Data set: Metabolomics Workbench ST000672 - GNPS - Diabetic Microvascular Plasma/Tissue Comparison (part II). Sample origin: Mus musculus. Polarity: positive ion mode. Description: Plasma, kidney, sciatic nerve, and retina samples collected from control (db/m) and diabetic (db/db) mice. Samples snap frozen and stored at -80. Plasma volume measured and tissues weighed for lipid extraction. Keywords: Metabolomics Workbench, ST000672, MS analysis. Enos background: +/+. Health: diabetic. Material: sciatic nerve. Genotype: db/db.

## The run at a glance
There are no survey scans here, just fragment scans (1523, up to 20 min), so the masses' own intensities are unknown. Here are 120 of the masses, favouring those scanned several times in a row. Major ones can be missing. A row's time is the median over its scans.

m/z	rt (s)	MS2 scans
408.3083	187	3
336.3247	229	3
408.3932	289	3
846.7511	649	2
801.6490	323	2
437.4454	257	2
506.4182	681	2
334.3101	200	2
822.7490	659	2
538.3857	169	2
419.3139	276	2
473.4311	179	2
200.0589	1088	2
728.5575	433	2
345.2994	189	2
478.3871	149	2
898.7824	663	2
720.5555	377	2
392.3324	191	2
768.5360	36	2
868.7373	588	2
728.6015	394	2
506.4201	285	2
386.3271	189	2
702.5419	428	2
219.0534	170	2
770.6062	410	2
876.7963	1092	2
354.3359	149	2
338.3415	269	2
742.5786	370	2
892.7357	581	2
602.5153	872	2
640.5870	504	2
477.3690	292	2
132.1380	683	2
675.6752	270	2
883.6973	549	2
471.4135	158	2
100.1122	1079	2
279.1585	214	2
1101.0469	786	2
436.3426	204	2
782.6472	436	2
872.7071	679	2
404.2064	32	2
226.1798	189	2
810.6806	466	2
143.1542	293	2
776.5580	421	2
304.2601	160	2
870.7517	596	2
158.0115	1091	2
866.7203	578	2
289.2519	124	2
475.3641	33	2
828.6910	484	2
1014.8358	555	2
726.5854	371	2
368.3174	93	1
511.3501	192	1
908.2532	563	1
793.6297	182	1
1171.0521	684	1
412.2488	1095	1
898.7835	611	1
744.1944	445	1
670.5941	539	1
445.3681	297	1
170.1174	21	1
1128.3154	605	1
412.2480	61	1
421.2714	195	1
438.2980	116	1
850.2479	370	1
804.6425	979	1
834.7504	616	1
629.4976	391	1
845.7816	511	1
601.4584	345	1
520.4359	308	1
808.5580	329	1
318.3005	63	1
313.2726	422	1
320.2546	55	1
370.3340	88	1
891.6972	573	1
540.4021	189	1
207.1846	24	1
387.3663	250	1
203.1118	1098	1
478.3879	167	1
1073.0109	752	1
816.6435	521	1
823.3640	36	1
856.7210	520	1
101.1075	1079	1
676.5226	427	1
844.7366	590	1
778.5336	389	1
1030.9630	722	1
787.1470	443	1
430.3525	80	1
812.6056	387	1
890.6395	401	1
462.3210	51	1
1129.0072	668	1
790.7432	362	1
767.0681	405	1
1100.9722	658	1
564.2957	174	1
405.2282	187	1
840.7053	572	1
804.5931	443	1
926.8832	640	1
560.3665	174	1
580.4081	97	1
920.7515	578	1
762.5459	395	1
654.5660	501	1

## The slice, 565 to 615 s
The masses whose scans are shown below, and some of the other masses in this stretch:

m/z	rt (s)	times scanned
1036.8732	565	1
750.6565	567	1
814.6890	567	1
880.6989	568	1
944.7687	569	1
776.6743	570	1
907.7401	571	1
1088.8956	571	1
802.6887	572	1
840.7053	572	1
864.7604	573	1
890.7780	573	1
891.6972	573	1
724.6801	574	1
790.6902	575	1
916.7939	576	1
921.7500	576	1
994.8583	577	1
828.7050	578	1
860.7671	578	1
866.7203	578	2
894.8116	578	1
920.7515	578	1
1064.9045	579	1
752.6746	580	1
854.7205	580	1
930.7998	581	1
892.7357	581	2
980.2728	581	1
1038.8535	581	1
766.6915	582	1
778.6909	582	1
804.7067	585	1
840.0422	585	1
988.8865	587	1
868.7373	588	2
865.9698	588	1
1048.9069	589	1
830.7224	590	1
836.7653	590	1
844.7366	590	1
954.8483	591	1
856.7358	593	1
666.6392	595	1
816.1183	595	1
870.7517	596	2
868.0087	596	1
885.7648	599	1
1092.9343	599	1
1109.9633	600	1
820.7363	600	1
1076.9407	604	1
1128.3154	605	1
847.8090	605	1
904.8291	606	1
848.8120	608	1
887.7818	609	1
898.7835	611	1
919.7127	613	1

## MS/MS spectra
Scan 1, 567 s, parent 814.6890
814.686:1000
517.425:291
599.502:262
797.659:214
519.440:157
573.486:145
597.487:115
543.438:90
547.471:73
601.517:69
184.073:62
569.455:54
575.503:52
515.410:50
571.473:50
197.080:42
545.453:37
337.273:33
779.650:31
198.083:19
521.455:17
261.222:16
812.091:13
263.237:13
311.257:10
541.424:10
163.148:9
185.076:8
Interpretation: [M+NH4]+ of TG 48:5, C51H88O6 (rule-based lipid annotation). Only the total of carbons and double bonds is known.
Annotated peaks: 814.686 C51H92NO6+ precursor | 797.659 C51H89O6+ | 779.650 C51H87O5+ | 601.517 C39H69O4+ | 599.502 C39H67O4+ | 597.487 C39H65O4+ | 575.503 C37H67O4+ | 573.486 C37H65O4+ | 571.473 C37H63O4+ | 569.455 C37H61O4+ | 547.471 C35H63O4+ | 545.453 C35H61O4+ | 543.438 C35H59O4+ | 521.455 C33H61O4+ | 519.440 C33H59O4+ | 517.425 C33H57O4+ | 515.410 C33H55O4+ | 337.273 C21H37O3+ | 263.237 C18H31O+ | 261.222 C18H29O+ | 197.080 C10H13O4+

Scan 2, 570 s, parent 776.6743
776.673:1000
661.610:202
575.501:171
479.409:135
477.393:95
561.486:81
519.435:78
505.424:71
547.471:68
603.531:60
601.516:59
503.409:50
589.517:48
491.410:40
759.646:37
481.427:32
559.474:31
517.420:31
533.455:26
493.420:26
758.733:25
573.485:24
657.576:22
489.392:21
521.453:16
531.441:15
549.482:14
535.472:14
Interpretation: Level 3: TG 45:3 | C48H86O6 | [M+NH4]+.
Annotated peaks: 776.673 C48H90NO6+ precursor | 759.646 C48H87O6+ | 661.610 C43H81O4+ | 603.531 C39H71O4+ | 601.516 C39H69O4+ | 589.517 C38H69O4+ | 575.501 C37H67O4+ | 573.485 C37H65O4+ | 561.486 C36H65O4+ | 559.474 C36H63O4+ | 547.471 C35H63O4+ | 535.472 C34H63O4+ | 533.455 C34H61O4+ | 531.441 C34H59O4+ | 521.453 C33H61O4+ | 505.424 C32H57O4+ | 503.409 C32H55O4+ | 491.410 C31H55O4+ | 489.392 C31H53O4+ | 481.427 C30H57O4+ | 479.409 C30H55O4+ | 477.393 C30H53O4+

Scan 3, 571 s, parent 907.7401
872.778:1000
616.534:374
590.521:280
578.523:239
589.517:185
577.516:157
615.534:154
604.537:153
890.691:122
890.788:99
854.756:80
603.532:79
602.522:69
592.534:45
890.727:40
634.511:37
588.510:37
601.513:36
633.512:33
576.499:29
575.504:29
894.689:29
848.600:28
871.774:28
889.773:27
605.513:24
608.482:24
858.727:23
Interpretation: Ion formula probably C57H99N2O6+. This ion alone may not settle the call. Confidence 0.82.

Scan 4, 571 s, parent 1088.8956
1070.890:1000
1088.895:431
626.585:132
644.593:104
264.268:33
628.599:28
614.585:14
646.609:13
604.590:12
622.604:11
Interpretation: Likely formula C66H121NO10 ([M+H]+, ion C66H122NO10+). Confidence 0.78. Likely class: Sphingolipids.
Candidates for C66H121NO10 [M+H]+, with the chance of each: CCCCCC=CCC=CCCCCCCCCCCCCC(O)C(=O)NC(COC1OC(CO)C(O)C(O)C1OC(=O)CCCCCCCCCC=CCCCCCC)C(O)C=CCCCCCCCCCCCCC (0.28) | CCCCCC=CCC=CCCCCCCCCCCCCCCC(O)C(=O)NC(COC1OC(CO)C(O)C(O)C1OC(=O)CCCCCCCCCC=CCCCCCC)C(O)C=CCCCCCCCCCCC (0.04) | not listed (0.68)
Annotated peaks: 1088.895 C66H122NO10+ precursor | 1070.890 C66H120NO9+ | 626.585 C42H76NO2+

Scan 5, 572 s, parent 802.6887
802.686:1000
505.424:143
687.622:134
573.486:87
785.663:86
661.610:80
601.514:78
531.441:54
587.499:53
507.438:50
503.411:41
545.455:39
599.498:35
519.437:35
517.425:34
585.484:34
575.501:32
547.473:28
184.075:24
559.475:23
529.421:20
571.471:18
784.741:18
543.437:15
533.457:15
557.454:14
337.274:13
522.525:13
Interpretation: [M+NH4]+ of TG 47:4, C50H88O6 (rule-based lipid annotation).
Annotated peaks: 802.686 C50H92NO6+ precursor | 785.663 C50H89O6+ | 661.610 C43H81O4+ | 587.499 C38H67O4+ | 585.484 C38H65O4+ | 575.501 C37H67O4+ | 573.486 C37H65O4+ | 571.471 C37H63O4+ | 559.475 C36H63O4+ | 557.454 C36H61O4+ | 547.473 C35H63O4+ | 545.455 C35H61O4+ | 543.437 C35H59O4+ | 533.457 C34H61O4+ | 531.441 C34H59O4+ | 529.421 C34H57O4+ | 522.525 C34H68NO2+ | 519.437 C33H59O4+ | 517.425 C33H57O4+ | 507.438 C32H59O4+ | 505.424 C32H57O4+ | 503.411 C32H55O4+ | 337.274 C21H37O3+

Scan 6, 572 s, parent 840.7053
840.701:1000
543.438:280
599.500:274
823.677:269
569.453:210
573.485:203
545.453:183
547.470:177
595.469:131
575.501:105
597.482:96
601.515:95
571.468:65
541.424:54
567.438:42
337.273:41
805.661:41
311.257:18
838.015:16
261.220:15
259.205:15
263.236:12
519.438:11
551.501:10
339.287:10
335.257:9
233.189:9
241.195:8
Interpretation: Lipid: TG 50:6 (C53H90O6, [M+NH4]+).
Annotated peaks: 840.701 C53H94NO6+ precursor | 823.677 C53H91O6+ | 601.515 C39H69O4+ | 599.500 C39H67O4+ | 595.469 C39H63O4+ | 575.501 C37H67O4+ | 573.485 C37H65O4+ | 571.468 C37H63O4+ | 569.453 C37H61O4+ | 567.438 C37H59O4+ | 547.470 C35H63O4+ | 545.453 C35H61O4+ | 543.438 C35H59O4+ | 541.424 C35H57O4+ | 337.273 C21H37O3+ | 311.257 C19H35O3+ | 263.236 C18H31O+ | 261.220 C18H29O+ | 259.205 C18H27O+

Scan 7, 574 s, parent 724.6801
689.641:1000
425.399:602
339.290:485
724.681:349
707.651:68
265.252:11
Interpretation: The fragments point to diacylglycerol: DG 18:1_24:0, C45H86O5, [M+NH4]+. Chain lengths come from the fragments; sn-positions and double-bond positions are open.
Annotated peaks: 724.681 C45H90NO5+ precursor | 707.651 C45H87O5+ | 689.641 C45H85O4+ | 425.399 C27H53O3+ | 339.290 C21H39O3+

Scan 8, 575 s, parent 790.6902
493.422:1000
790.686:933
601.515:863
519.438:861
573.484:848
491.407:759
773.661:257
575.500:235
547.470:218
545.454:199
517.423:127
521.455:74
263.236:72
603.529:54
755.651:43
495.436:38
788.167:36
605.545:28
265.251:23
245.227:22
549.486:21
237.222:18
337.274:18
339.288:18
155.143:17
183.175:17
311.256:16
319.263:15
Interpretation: [M+NH4]+ of TG 46:3, C49H88O6 (rule-based lipid annotation).
Annotated peaks: 790.686 C49H92NO6+ precursor | 773.661 C49H89O6+ | 755.651 C49H87O5+ | 601.515 C39H69O4+ | 575.500 C37H67O4+ | 573.484 C37H65O4+ | 547.470 C35H63O4+ | 545.454 C35H61O4+ | 521.455 C33H61O4+ | 519.438 C33H59O4+ | 517.423 C33H57O4+ | 493.422 C31H57O4+ | 491.407 C31H55O4+ | 263.236 C18H31O+

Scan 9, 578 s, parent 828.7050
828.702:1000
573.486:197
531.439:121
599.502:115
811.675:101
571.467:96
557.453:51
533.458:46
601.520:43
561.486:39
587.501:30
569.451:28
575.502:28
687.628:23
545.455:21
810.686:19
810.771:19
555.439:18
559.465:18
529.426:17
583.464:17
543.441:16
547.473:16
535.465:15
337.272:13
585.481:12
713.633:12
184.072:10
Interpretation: Level 3: TG 49:5 | C52H90O6 | [M+NH4]+. Sum composition; the individual chains are not resolved.
Annotated peaks: 828.702 C52H94NO6+ precursor | 811.675 C52H91O6+ | 687.628 C45H83O4+ | 601.520 C39H69O4+ | 599.502 C39H67O4+ | 587.501 C38H67O4+ | 575.502 C37H67O4+ | 573.486 C37H65O4+ | 561.486 C36H65O4+ | 557.453 C36H61O4+ | 555.439 C36H59O4+ | 547.473 C35H63O4+ | 545.455 C35H61O4+ | 543.441 C35H59O4+ | 533.458 C34H61O4+ | 531.439 C34H59O4+ | 529.426 C34H57O4+ | 337.272 C21H37O3+

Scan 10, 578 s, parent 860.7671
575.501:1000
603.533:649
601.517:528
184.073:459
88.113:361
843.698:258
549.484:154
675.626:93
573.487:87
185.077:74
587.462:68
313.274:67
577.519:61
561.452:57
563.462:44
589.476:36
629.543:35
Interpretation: Level 4: C54H102NO6+.
Annotated peaks: 675.626 C44H83O4+ | 603.533 C39H71O4+ | 601.517 C39H69O4+ | 577.519 C37H69O4+ | 575.501 C37H67O4+ | 573.487 C37H65O4+ | 561.452 C35H61O5+ | 549.484 C35H65O4+ | 313.274 C19H37O3+ | 88.113 C5H14N+

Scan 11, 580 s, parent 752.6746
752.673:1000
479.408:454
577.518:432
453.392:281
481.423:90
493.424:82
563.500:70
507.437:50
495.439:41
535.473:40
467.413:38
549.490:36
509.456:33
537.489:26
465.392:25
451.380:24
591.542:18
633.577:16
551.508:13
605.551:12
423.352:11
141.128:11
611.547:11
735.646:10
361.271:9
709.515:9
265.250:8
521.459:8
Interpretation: Lipid: TG 43:1 (C46H86O6, [M+NH4]+). Only the total of carbons and double bonds is known.
Annotated peaks: 752.673 C46H90NO6+ precursor | 577.518 C37H69O4+ | 563.500 C36H67O4+ | 549.490 C35H65O4+ | 537.489 C34H65O4+ | 535.473 C34H63O4+ | 509.456 C32H61O4+ | 507.437 C32H59O4+ | 495.439 C31H59O4+ | 493.424 C31H57O4+ | 481.423 C30H57O4+ | 479.408 C30H55O4+ | 465.392 C29H53O4+ | 453.392 C28H53O4+ | 451.380 C28H51O4+

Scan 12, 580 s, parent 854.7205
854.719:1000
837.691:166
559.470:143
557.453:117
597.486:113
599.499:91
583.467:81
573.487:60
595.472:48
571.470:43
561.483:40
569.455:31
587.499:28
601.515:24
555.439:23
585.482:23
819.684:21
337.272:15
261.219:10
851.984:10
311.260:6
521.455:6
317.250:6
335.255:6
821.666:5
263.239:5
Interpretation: [M+NH4]+ of TG 51:6, C54H92O6 (rule-based lipid annotation). Only the total of carbons and double bonds is known.
Annotated peaks: 854.719 C54H96NO6+ precursor | 837.691 C54H93O6+ | 819.684 C54H91O5+ | 601.515 C39H69O4+ | 599.499 C39H67O4+ | 597.486 C39H65O4+ | 595.472 C39H63O4+ | 587.499 C38H67O4+ | 573.487 C37H65O4+ | 571.470 C37H63O4+ | 569.455 C37H61O4+ | 559.470 C36H63O4+ | 557.453 C36H61O4+ | 555.439 C36H59O4+ | 337.272 C21H37O3+

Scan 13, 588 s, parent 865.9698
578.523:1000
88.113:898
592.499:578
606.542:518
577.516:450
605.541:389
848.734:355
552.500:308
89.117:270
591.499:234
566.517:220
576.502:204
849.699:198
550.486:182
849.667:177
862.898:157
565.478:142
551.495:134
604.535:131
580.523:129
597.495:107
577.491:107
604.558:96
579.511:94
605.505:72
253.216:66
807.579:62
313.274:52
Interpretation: Fragments with one fitting formula: 88.113 C5H14N+. Formula: undetermined. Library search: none.

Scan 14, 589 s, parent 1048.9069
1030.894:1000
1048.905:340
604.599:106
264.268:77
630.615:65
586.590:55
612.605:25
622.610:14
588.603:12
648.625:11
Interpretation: Ion formula probably C64H122NO9+. Confidence 0.89. Likely class: Sphingolipids.
Annotated peaks: 1048.905 C64H122NO9+ precursor | 1030.894 C64H120NO8+ | 630.615 C42H80NO2+ | 604.599 C40H78NO2+ | 586.590 C40H76NO+ | 264.268 C18H34N+

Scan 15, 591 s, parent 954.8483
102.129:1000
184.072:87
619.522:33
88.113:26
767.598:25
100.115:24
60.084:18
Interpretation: Ion formula probably C61H112NO6+. Confidence 0.55.

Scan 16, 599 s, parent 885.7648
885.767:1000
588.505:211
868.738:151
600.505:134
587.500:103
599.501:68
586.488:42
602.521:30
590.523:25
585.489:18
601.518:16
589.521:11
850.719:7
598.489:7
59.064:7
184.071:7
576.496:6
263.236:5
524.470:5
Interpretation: Ion formula probably C55H101N2O6+. This ion alone may not settle the call. Confidence 0.61.
Annotated peaks: 885.767 C55H101N2O6+ precursor | 868.738 C55H98NO6+ | 589.521 C38H69O4+ | 585.489 C38H65O4+

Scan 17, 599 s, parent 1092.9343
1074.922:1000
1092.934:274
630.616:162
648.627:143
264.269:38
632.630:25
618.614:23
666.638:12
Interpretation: Likely formula C66H125NO10 ([M+H]+, ion C66H126NO10+). Confidence 0.99. Likely class: Sphingolipids.
Candidates for C66H125NO10 [M+H]+, with the chance of each: CCCCCCC=CCCCCCCCCCC(=O)OC1C(OCC(NC(=O)C(O)CCCCCCCCCCCCCCCCCCCCCC)C(O)C=CCCCCCCCCCCCCC)OC(CO)C(O)C1O (0.15) | not listed (0.85)
Annotated peaks: 1092.934 C66H126NO10+ precursor | 1074.922 C66H124NO9+ | 648.627 C42H82NO3+ | 630.616 C42H80NO2+

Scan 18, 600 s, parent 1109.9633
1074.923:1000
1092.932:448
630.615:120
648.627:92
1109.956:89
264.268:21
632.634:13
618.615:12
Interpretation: Appears at about the same time as scan 17, and the two masses fit one molecule, C66H125NO10, as [M+H]+ there and [M+NH4]+ here. The ion is then C66H129N2O10+.
Candidates for C66H125NO10 [M+NH4]+, with the chance of each: CCCCCCCCC=CCCCCCCCC(=O)OCCCCCCCCCCCCCCCCCCCCCCCCCCCC(=O)NC(COC1OC(CO)C(O)C(O)C1O)C(O)C=CCCCCCCCCC (0.14) | CCCCCCC=CCCCCCCCCCC(=O)OC1C(OCC(NC(=O)C(O)CCCCCCCCCCCCCCCCCCCCCC)C(O)C=CCCCCCCCCCCCCC)OC(CO)C(O)C1O (0.14) | CCCCCCCCC=CCCCCCCCC(=O)OCCCCCCCCCCCCCCCCCCCCCCCC(=O)NC(COC1OC(CO)C(O)C(O)C1O)C(O)C=CCCCCCCCCCCCCC (in silico) (0.07) | CCCCCCCCCCCCCC=CC(O)C(COC1OC(CO)C(O)C(O)C1O)NC(=O)CCCCCCCCCCCC=CCCCCCCCCCCCCCCOC(=O)CCCCCCCCCCCCC (0.04) | not listed (0.61)
Annotated peaks: 1109.956 C66H129N2O10+ precursor | 1092.932 C66H126NO10+ | 1074.923 C66H124NO9+ | 648.627 C42H82NO3+ | 630.615 C42H80NO2+

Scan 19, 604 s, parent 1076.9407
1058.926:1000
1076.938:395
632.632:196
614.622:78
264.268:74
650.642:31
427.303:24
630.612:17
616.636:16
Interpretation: Lipid HexCer 60:3;O3 (C66H125NO9, [M+H]+); chains and positions are not fixed. Confidence 0.94.
Annotated peaks: 1076.938 C66H126NO9+ precursor | 1058.926 C66H124NO8+ | 632.632 C42H82NO2+ | 614.622 C42H80NO+ | 264.268 C18H34N+

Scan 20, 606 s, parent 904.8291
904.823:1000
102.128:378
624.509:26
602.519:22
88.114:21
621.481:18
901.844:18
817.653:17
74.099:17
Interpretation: Ion formula probably C57H110NO6+. This scan alone may not settle the call. Confidence 0.70.

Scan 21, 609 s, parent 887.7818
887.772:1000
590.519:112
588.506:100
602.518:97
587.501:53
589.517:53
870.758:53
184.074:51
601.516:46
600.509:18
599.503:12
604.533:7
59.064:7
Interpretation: Losses from the precursor: NH3 to 870.758. Formula: undetermined. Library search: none. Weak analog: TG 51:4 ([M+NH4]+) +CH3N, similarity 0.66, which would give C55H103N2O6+.

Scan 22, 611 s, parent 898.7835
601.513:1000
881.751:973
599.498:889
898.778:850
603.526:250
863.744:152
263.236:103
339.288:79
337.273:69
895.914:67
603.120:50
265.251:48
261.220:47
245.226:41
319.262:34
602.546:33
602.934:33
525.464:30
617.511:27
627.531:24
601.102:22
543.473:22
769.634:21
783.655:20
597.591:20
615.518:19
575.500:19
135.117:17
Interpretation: The ion is C57H104NO6+.

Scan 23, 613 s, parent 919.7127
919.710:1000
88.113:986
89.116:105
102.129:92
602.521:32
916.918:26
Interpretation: The ion is C57H100KO6+. This ion alone may not settle the call.

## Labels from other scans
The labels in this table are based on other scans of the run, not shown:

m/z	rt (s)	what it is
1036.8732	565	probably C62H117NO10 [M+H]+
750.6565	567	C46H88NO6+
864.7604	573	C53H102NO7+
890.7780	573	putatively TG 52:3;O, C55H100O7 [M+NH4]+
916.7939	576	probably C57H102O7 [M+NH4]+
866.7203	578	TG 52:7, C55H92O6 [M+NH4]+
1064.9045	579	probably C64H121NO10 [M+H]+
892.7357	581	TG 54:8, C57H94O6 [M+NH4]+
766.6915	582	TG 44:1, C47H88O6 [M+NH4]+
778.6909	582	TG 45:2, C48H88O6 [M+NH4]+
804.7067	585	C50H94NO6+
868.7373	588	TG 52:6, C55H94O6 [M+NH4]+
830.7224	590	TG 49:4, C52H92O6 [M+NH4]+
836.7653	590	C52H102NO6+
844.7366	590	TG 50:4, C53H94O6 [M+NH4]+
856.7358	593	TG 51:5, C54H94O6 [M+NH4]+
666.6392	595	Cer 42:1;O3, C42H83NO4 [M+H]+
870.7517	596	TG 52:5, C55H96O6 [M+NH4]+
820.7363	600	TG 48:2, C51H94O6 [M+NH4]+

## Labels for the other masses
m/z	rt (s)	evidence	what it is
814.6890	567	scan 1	TG 48:5, C51H88O6 [M+NH4]+
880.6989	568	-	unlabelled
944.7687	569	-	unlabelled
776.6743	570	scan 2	TG 45:3, C48H86O6 [M+NH4]+
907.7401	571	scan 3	tentatively C57H99N2O6+
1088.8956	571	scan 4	probably C66H121NO10 [M+H]+
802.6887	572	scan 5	TG 47:4, C50H88O6 [M+NH4]+
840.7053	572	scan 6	TG 50:6, C53H90O6 [M+NH4]+
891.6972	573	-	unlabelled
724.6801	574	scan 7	DG 18:1_24:0, C45H86O5 [M+NH4]+
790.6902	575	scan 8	TG 46:3, C49H88O6 [M+NH4]+
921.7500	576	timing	probably [M+Na]+ of the molecule that gives 916.7939 (C57H102O7)
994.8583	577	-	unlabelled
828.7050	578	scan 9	TG 49:5, C52H90O6 [M+NH4]+
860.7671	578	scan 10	C54H102NO6+
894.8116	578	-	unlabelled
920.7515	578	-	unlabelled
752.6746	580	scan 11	TG 43:1, C46H86O6 [M+NH4]+
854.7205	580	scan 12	TG 51:6, C54H92O6 [M+NH4]+
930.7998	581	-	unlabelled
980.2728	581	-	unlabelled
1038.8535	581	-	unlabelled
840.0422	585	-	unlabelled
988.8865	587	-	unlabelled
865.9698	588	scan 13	unlabelled
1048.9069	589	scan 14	tentatively C64H122NO9+
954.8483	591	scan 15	tentatively C61H112NO6+
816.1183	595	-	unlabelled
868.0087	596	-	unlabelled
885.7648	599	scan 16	tentatively C55H101N2O6+
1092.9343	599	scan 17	probably C66H125NO10 [M+H]+
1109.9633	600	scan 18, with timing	probably [M+NH4]+ of the molecule that gives 1092.9343 (C66H125NO10)
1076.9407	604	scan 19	HexCer 60:3;O3, C66H125NO9 [M+H]+
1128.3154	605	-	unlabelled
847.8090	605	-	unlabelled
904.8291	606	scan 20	tentatively C57H110NO6+
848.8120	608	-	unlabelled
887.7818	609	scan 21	unlabelled
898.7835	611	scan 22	probably C57H104NO6+
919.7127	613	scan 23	probably C57H100KO6+

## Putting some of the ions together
- At 576 s, 2 masses probably come from one molecule, C57H102O7: 916.7939 [M+NH4]+ and 921.7500 [M+Na]+.
- At 599 s, 2 masses probably come from one molecule, C66H125NO10: 1092.9343 [M+H]+ and 1109.9633 [M+NH4]+.